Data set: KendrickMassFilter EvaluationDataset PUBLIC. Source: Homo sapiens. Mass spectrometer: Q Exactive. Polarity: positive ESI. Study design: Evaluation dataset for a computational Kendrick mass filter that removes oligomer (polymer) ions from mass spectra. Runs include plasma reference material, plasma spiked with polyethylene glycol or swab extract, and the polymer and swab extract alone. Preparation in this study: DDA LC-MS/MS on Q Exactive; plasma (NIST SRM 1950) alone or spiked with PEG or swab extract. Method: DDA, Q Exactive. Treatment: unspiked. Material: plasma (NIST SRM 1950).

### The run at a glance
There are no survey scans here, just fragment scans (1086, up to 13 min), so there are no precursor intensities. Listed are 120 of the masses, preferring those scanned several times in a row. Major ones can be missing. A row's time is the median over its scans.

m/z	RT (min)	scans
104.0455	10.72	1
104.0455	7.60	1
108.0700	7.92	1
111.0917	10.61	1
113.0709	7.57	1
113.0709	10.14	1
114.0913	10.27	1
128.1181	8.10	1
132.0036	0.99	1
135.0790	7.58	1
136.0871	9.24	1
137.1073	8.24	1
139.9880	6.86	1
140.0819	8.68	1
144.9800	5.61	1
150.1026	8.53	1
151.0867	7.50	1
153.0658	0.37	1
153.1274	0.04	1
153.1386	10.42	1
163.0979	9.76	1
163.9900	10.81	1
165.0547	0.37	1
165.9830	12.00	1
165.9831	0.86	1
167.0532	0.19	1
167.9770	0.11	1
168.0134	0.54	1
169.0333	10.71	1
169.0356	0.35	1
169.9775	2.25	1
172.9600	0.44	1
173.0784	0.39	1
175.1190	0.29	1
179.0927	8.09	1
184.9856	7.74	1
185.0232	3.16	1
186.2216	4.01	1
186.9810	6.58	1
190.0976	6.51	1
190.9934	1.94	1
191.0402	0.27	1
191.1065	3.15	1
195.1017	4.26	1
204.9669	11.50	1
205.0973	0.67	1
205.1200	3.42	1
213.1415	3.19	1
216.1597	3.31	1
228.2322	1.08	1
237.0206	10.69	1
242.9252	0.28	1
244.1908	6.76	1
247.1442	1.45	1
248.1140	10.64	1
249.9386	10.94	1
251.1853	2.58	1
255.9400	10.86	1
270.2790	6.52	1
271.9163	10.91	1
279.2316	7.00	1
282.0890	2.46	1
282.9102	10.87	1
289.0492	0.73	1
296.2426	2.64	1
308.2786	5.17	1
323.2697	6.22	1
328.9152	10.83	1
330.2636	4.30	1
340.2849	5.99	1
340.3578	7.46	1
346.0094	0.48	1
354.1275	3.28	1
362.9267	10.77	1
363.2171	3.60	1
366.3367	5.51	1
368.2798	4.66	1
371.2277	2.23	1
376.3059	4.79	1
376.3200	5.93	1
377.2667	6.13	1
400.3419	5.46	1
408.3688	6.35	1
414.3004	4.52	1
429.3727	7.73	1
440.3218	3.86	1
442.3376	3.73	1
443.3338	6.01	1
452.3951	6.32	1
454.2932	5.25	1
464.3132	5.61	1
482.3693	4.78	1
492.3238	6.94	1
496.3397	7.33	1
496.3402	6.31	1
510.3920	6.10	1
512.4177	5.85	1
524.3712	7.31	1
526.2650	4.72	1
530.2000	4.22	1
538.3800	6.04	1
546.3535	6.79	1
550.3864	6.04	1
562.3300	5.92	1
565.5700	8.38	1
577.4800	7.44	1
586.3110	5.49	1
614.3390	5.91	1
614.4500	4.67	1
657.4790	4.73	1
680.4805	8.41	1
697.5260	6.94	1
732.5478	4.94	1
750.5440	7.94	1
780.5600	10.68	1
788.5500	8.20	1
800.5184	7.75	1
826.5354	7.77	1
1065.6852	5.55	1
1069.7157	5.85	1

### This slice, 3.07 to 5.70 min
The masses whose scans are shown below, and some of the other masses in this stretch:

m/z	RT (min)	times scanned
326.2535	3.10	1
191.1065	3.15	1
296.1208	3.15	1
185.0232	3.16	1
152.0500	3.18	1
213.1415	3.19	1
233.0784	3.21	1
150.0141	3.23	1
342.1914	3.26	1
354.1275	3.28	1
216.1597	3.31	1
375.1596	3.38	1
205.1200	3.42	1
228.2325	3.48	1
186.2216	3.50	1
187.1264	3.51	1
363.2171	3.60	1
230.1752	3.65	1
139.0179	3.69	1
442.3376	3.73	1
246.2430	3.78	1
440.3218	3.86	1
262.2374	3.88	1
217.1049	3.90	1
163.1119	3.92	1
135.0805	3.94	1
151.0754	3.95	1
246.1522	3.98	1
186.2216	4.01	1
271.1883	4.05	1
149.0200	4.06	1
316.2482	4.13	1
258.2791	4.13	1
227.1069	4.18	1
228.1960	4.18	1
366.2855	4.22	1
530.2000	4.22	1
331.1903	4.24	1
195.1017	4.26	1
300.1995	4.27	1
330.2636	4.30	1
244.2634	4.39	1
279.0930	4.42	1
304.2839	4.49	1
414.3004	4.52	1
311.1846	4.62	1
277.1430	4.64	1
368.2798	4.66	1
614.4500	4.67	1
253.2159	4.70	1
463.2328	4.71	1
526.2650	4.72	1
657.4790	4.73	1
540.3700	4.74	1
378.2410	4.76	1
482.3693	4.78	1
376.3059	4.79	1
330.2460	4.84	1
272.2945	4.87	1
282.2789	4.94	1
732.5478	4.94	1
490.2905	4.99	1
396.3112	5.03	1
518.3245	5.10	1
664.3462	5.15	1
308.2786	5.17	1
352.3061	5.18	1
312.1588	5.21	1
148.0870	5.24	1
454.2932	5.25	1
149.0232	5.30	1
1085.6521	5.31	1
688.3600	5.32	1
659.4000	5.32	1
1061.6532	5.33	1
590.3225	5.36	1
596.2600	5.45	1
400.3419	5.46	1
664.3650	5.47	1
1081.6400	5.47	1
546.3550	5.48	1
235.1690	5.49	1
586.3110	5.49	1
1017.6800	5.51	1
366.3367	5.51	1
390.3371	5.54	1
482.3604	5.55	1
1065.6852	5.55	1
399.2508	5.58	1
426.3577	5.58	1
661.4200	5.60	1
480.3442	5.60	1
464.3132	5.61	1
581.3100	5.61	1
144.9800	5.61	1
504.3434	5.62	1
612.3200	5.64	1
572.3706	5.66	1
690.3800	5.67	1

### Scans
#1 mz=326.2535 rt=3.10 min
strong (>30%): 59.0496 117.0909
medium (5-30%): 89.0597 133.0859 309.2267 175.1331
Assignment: [M+NH4]+ of C15H32O6; probably PPG (5), CC(O)COC(C)COC(C)COC(C)COC(C)CO or a near isomer. Class: Organooxygen compounds.
Fragment ions:
309.2267 C15H33O6+ (loss of NH3)
175.1331 C9H19O3+
133.0859 C6H13O3+
117.0909 C6H13O2+
89.0597 C4H9O2+
59.0496 C3H7O+
Candidates for C15H32O6 [M+NH4]+, with the chance of each:
PPG (5), CC(O)COC(C)COC(C)COC(C)COC(C)CO 0.37
OCCCOCCCOCCCOCCCOCCCO 0.29
none of these 0.34

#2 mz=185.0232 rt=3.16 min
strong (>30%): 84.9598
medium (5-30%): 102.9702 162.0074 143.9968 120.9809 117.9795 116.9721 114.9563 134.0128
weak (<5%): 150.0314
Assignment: Probably not a sample metabolite as such: calcium adduct ion, CaC5H9N2O3+.

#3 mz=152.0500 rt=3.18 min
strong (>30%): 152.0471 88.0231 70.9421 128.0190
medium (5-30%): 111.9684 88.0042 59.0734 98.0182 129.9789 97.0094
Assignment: Losses from the precursor: 3 H2O to 98.0182. Formula: undetermined. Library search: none.

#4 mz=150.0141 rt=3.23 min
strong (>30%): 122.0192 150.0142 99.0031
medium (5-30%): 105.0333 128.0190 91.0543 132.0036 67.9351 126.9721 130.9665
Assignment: Probably not a sample metabolite as such: magnesium adduct ion, MgC4H7O3Na+.

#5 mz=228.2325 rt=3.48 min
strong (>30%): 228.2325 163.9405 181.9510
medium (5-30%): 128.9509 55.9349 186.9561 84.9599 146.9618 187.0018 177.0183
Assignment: Likely inorganic or metal-containing ion.

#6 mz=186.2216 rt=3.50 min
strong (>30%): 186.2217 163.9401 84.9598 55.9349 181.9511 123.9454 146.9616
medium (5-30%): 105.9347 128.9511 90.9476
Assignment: Best ion formula, uncertain: C12H28N+. This spectrum alone may not be enough to confirm it. Much of the strong signal is not assigned to this ion.

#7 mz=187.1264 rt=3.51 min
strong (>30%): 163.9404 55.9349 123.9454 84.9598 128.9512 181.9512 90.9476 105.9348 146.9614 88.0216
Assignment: Best ion formula, uncertain: C9H19N2S+. This spectrum alone may not be enough to confirm it. Much of the strong signal is not assigned to this ion.

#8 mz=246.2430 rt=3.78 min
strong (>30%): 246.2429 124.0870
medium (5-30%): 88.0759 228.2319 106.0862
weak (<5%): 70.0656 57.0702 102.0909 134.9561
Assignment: The ion is C14H32NO2+.

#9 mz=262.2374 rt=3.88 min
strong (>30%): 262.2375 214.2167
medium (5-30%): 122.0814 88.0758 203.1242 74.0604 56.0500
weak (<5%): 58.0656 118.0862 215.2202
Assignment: [M+H]+ of C14H31NO3; a weak lead is N,N-bis(2-hydroxyethyl)decan-1-amine oxide, CCCCCCCCCC[N+]([O-])(CCO)CCO or something close to it.
Fragment ions:
262.2375 precursor
214.2167 C13H28NO+ (loss of CH4O2)
122.0814 C4H12NO3+
118.0862 C5H12NO2+
88.0758 C4H10NO+
74.0604 C3H8NO+
58.0656 C3H8N+
56.0500 C3H6N+

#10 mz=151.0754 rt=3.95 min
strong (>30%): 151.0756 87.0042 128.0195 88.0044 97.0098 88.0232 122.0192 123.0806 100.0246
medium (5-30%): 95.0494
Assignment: Best ion formula, uncertain: C9H11O2+. This spectrum alone may not be enough to confirm it. Much of the strong signal is not assigned to this ion.

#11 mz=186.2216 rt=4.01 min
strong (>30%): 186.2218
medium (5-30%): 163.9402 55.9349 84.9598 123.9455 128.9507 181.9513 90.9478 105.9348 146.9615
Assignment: Best ion formula, uncertain: C12H28N+. This spectrum alone may not be enough to confirm it. Much of the strong signal is not assigned to this ion.

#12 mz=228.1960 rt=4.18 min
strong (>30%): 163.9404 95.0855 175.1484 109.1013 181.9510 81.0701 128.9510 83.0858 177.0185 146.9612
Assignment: The ion is C13H26NO2+.
Fragment ions:
175.1484 C13H19+ (loss of 2 H2O + NH3)
109.1013 C8H13+
95.0855 C7H11+
83.0858 C6H11+
81.0701 C6H9+

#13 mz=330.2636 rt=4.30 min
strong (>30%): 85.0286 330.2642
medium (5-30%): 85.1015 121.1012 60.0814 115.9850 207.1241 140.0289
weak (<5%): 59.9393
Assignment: Best ion formula, uncertain: C18H36NO4+. Class: Fatty Acyls.
Fragment ions:
330.2642 precursor
121.1012 C9H13+
85.1015 C6H13+
85.0286 C4H5O2+
60.0814 C3H10N+

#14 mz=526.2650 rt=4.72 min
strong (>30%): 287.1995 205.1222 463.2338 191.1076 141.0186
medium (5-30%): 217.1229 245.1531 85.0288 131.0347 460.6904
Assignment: Likely formula C26H36O10 ([M+NH4]+, ion C26H40NO10+). Class: Prenol lipids.
Fragment ions:
463.2338 C25H35O8+ (loss of CH5NO2)
245.1531 C16H21O2+
217.1229 C14H17O2+
205.1222 C13H17O2+
191.1076 C12H15O2+
141.0186 C6H5O4+
131.0347 C5H7O4+
85.0288 C4H5O2+

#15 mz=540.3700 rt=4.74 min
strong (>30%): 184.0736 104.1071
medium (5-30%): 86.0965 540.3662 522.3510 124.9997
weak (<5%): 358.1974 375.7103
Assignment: By mass alone: 104.1071 C5H14NO+, 86.0965 C5H12N+. Candidate ion formulas, none certain: C33H50NO5+ 0.09. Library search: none.

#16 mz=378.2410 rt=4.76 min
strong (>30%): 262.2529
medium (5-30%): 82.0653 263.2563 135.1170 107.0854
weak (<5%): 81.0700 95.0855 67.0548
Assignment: The ion is C18H37NO5P+. Much of the strong signal is not assigned to this ion.

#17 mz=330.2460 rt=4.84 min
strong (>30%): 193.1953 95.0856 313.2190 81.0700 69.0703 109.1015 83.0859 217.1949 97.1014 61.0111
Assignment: Losses from the precursor: NH3 to 313.2190. Candidate ion formulas, none certain: C18H36NO2S+ 0.54. The first would be C18H35NO2S as [M+H]+. Assuming C18H36NO2S+: assigned product ions: 313.2190 C18H33O2S+, 217.1949 C16H25+, 193.1953 C14H25+, 109.1015 C8H13+, 97.1014 C7H13+, 95.0856 C7H11+, 83.0859 C6H11+, 81.0700 C6H9+, 69.0703 C5H9+, 61.0111 C2H5S+. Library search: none.

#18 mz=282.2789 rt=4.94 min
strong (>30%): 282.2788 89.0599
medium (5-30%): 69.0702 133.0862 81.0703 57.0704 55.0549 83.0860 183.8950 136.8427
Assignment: Best ion formula, uncertain: C18H36NO+.

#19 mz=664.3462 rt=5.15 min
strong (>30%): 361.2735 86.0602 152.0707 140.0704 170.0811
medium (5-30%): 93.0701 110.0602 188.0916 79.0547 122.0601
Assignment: Likely formula C31H54NO12P ([M+H]+, ion C31H55NO12P+).
Fragment ions:
361.2735 C23H37O3+
188.0916 C8H14NO4+
170.0811 C8H12NO3+
152.0707 C8H10NO2+
140.0704 C7H10NO2+
122.0601 C7H8NO+
110.0602 C6H8NO+
93.0701 C7H9+
86.0602 C4H8NO+
79.0547 C6H7+
Candidates for C31H54NO12P [M+H]+, with the chance of each:
CCCCCC=CCC=CCC=CCC=CCCCC(=O)OC(CO)COP(=O)(O)OCCNCC1(O)OCC(O)C(O)C1O (in silico) 0.14
CCCCCC=CCC=CCC=CCC=CCCCC(=O)OCC(O)COP(=O)(O)OCCNCC1(O)OCC(O)C(O)C1O (in silico) 0.08
none of these 0.78

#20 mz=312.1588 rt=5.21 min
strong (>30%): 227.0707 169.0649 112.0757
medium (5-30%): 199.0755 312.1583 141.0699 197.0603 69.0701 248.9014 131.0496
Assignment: Likely Piperettine, O=C(C=CC=CC=Cc1ccc2c(c1)OCO2)N1CCCCC1 (C19H21NO3, [M+H]+). Class: Benzodioxoles.
Fragment ions:
312.1583 precursor
227.0707 C14H11O3+ (piece *C(=O)C=CC=CC=Cc1ccc2c(c1)OCO2)
199.0755 C13H11O2+ (piece *C=CC=CC=Cc1ccc2c(c1)OCO2)
197.0603 C13H9O2+
169.0649 C12H9O+
141.0699 C11H9+
131.0496 C9H7O+
112.0757 C6H10NO+ (piece *C(=O)N1CCCCC1)
69.0701 C5H9+
Candidates for C19H21NO3 [M+H]+, with the chance of each:
Piperettine, O=C(C=CC=CC=Cc1ccc2c(c1)OCO2)N1CCCCC1 0.71
none of these 0.29

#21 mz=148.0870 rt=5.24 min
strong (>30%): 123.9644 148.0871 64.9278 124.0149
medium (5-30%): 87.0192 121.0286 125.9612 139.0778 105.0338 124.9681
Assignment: Best ion formula, uncertain: C8H10N3+. This spectrum alone may not be enough to confirm it. Much of the strong signal is not assigned to this ion.

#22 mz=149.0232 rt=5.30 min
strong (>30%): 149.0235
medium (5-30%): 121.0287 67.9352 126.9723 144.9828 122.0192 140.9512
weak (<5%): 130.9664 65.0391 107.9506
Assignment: Best ion formula, uncertain: C8H5O3+.

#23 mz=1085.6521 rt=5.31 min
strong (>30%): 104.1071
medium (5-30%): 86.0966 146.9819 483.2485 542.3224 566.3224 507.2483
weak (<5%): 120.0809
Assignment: Best ion formula, uncertain: C54H100N2NaO14P2+.
Fragment ions:
146.9819 C2H5NaO4P+
120.0809 C8H10N+
104.1071 C5H14NO+
86.0966 C5H12N+

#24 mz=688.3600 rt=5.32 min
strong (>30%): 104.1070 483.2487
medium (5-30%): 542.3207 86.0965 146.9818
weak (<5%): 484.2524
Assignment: By mass alone: 104.1070 C5H14NO+, 86.0965 C5H12N+. Formula: undetermined. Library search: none.

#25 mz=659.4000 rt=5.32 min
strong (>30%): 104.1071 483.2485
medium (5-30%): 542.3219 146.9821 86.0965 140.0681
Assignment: By mass alone: 104.1071 C5H14NO+, 86.0965 C5H12N+. Formula: undetermined. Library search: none.

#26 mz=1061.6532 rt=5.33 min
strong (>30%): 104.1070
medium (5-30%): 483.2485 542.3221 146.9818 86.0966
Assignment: Best ion formula, uncertain: C52H100N2NaO14P2+.
Fragment ions:
146.9818 C2H5NaO4P+
104.1070 C5H14NO+
86.0966 C5H12N+

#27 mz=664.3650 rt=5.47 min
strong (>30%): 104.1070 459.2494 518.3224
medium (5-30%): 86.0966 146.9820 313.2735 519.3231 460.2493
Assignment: By mass alone: 104.1070 C5H14NO+, 86.0966 C5H12N+. Formula: undetermined. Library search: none.

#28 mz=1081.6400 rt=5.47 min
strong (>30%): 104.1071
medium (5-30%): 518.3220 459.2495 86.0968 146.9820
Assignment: By mass alone: 104.1071 C5H14NO+, 86.0968 C5H12N+. Formula: undetermined. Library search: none.

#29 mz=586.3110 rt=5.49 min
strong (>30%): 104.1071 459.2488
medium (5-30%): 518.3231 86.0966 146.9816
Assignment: By mass alone: 104.1071 C5H14NO+, 86.0966 C5H12N+. Formula: undetermined. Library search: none.

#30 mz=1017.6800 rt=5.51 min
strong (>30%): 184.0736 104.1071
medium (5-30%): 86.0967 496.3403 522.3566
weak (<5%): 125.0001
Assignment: By mass alone: 104.1071 C5H14NO+, 86.0967 C5H12N+. Formula: undetermined. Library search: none.

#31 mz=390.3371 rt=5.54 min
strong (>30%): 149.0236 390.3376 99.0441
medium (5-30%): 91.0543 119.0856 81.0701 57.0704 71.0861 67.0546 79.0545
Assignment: Best ion formula, uncertain: C25H44NO2+.
Fragment ions:
390.3376 precursor
119.0856 C9H11+
99.0441 C5H7O2+
91.0543 C7H7+
81.0701 C6H9+
79.0545 C6H7+
71.0861 C5H11+
67.0546 C5H7+
57.0704 C4H9+

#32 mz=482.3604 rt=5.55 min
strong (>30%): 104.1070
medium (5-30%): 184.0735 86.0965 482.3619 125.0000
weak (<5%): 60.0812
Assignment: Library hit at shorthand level: LPC O-16:0 | C24H52NO6P | [M+H]+. Class: ether lysophosphatidylcholine.
Fragment ions:
482.3619 precursor
184.0735 C5H15NO4P+
125.0000 C2H6O4P+
104.1070 C5H14NO+
86.0965 C5H12N+
60.0812 C3H10N+

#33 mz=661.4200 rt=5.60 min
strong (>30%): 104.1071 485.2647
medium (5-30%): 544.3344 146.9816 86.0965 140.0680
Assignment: By mass alone: 104.1071 C5H14NO+, 86.0965 C5H12N+. Formula: undetermined. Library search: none.

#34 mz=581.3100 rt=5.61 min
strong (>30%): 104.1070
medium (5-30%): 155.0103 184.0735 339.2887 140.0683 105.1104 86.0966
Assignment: By mass alone: 104.1070 C5H14NO+, 86.0966 C5H12N+. Formula: undetermined. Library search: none.

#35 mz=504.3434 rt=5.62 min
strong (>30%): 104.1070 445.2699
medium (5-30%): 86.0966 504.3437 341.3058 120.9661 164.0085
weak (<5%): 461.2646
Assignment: Appears at about the same time as scan 32, and the two masses fit one molecule, C24H52NO6P, as [M+H]+ there and [M+Na]+ here. A weak lead: LPC O-16:0, C24H52NO6P, [M+Na]+.
Fragment ions:
504.3437 precursor
445.2699 C21H43NaO6P+ (loss of C3H9N)
341.3058 C21H41O3+
164.0085 C2H8NNaO4P+
104.1070 C5H14NO+
86.0966 C5H12N+

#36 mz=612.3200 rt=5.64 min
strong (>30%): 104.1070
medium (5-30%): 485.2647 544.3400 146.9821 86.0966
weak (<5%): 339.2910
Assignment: By mass alone: 104.1070 C5H14NO+, 86.0966 C5H12N+. Formula: undetermined. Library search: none.

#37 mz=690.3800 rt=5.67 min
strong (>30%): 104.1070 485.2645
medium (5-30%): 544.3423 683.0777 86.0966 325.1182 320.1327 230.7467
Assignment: By mass alone: 104.1070 C5H14NO+, 86.0966 C5H12N+. Formula: undetermined. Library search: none.

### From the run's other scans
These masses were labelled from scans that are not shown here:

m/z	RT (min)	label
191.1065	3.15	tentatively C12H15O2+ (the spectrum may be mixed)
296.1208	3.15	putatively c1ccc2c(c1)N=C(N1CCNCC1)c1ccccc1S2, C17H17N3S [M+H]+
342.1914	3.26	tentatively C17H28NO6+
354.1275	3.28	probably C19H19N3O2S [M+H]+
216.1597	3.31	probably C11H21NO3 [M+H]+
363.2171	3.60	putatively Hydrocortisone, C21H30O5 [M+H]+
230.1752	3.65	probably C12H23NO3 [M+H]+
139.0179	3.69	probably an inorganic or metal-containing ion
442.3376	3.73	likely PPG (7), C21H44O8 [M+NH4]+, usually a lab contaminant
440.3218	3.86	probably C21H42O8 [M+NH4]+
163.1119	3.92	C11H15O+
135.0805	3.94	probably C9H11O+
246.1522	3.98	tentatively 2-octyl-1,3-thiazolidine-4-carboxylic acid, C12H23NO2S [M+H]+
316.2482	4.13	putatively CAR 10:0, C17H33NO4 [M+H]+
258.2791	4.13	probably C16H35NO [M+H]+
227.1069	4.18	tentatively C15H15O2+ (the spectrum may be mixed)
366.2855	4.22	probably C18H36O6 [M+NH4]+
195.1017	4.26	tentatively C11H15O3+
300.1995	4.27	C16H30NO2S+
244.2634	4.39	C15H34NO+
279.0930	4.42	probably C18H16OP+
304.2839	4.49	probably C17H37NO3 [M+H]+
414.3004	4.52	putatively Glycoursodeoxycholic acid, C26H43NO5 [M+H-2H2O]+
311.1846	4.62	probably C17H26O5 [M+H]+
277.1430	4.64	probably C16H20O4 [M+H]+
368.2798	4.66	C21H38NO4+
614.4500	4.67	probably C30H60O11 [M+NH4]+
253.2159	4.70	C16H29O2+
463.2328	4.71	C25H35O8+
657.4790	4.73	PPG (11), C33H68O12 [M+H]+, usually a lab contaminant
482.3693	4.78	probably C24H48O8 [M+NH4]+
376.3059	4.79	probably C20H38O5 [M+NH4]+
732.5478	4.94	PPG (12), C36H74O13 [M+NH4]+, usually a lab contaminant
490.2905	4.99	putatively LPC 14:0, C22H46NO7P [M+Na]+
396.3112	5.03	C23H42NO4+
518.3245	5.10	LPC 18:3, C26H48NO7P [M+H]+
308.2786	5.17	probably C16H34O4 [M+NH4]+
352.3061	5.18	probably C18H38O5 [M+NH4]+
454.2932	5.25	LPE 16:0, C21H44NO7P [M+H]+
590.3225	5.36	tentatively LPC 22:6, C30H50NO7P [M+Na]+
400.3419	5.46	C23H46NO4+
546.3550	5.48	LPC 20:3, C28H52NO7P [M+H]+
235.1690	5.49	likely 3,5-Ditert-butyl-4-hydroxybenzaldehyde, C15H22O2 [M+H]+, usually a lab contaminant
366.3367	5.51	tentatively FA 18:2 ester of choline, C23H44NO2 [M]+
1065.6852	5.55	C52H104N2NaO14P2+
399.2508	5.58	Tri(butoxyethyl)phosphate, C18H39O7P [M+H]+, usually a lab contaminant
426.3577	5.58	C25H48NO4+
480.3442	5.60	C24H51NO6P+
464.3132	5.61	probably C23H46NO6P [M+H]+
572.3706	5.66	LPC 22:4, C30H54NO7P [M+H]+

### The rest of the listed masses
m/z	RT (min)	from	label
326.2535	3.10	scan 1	likely PPG (5) or an isomer, C15H32O6 [M+NH4]+, usually a lab contaminant
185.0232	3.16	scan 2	probably a calcium adduct ion
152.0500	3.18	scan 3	unlabelled
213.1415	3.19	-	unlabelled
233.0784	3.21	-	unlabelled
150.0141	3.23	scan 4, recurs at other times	probably a magnesium adduct ion (perhaps background, or a peak's tail)
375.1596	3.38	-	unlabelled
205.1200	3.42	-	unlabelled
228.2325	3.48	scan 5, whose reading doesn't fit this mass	unlabelled
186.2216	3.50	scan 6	tentatively C12H28N+ (the spectrum may be mixed)
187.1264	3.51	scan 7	tentatively C9H19N2S+ (the spectrum may be mixed)
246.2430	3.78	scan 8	probably C14H32NO2+
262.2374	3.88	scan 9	tentatively N,N-bis(2-hydroxyethyl)decan-1-amine oxide or an isomer, C14H31NO3 [M+H]+, usually a lab contaminant
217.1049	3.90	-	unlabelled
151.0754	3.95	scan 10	tentatively C9H11O2+ (the spectrum may be mixed)
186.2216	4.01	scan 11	tentatively C12H28N+ (the spectrum may be mixed)
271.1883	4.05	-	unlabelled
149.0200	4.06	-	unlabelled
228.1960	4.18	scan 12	C13H26NO2+
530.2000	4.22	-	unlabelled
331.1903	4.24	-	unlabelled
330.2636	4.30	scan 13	tentatively C18H36NO4+
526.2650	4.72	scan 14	probably C26H36O10 [M+NH4]+
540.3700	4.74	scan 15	unlabelled
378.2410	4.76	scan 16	probably C18H37NO5P+ (the spectrum may be mixed)
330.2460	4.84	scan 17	unlabelled
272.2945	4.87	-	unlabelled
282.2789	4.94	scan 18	tentatively C18H36NO+
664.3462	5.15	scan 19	probably C31H54NO12P [M+H]+
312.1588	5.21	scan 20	likely Piperettine, C19H21NO3 [M+H]+
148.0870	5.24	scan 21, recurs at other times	tentatively C8H10N3+ (the spectrum may be mixed) (perhaps background, or a peak's tail)
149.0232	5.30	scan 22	tentatively C8H5O3+
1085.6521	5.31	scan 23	tentatively C54H100N2NaO14P2+
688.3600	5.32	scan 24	unlabelled
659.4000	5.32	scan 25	unlabelled
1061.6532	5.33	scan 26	tentatively C52H100N2NaO14P2+
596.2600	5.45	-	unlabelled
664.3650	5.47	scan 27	unlabelled
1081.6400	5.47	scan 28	unlabelled
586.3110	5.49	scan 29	unlabelled
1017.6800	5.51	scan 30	unlabelled
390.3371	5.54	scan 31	tentatively C25H44NO2+
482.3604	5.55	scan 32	putatively LPC O-16:0, C24H52NO6P [M+H]+
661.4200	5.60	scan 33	unlabelled
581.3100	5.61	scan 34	unlabelled
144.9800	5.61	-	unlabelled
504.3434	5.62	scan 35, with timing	probably [M+Na]+ of the molecule that gives 482.3604 (putatively LPC O-16:0)
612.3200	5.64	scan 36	unlabelled
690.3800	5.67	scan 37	unlabelled

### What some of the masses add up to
- At 5.55 min, 2 masses probably come from one molecule, putatively LPC O-16:0 (C24H52NO6P): 482.3604 [M+H]+ and 504.3434 [M+Na]+.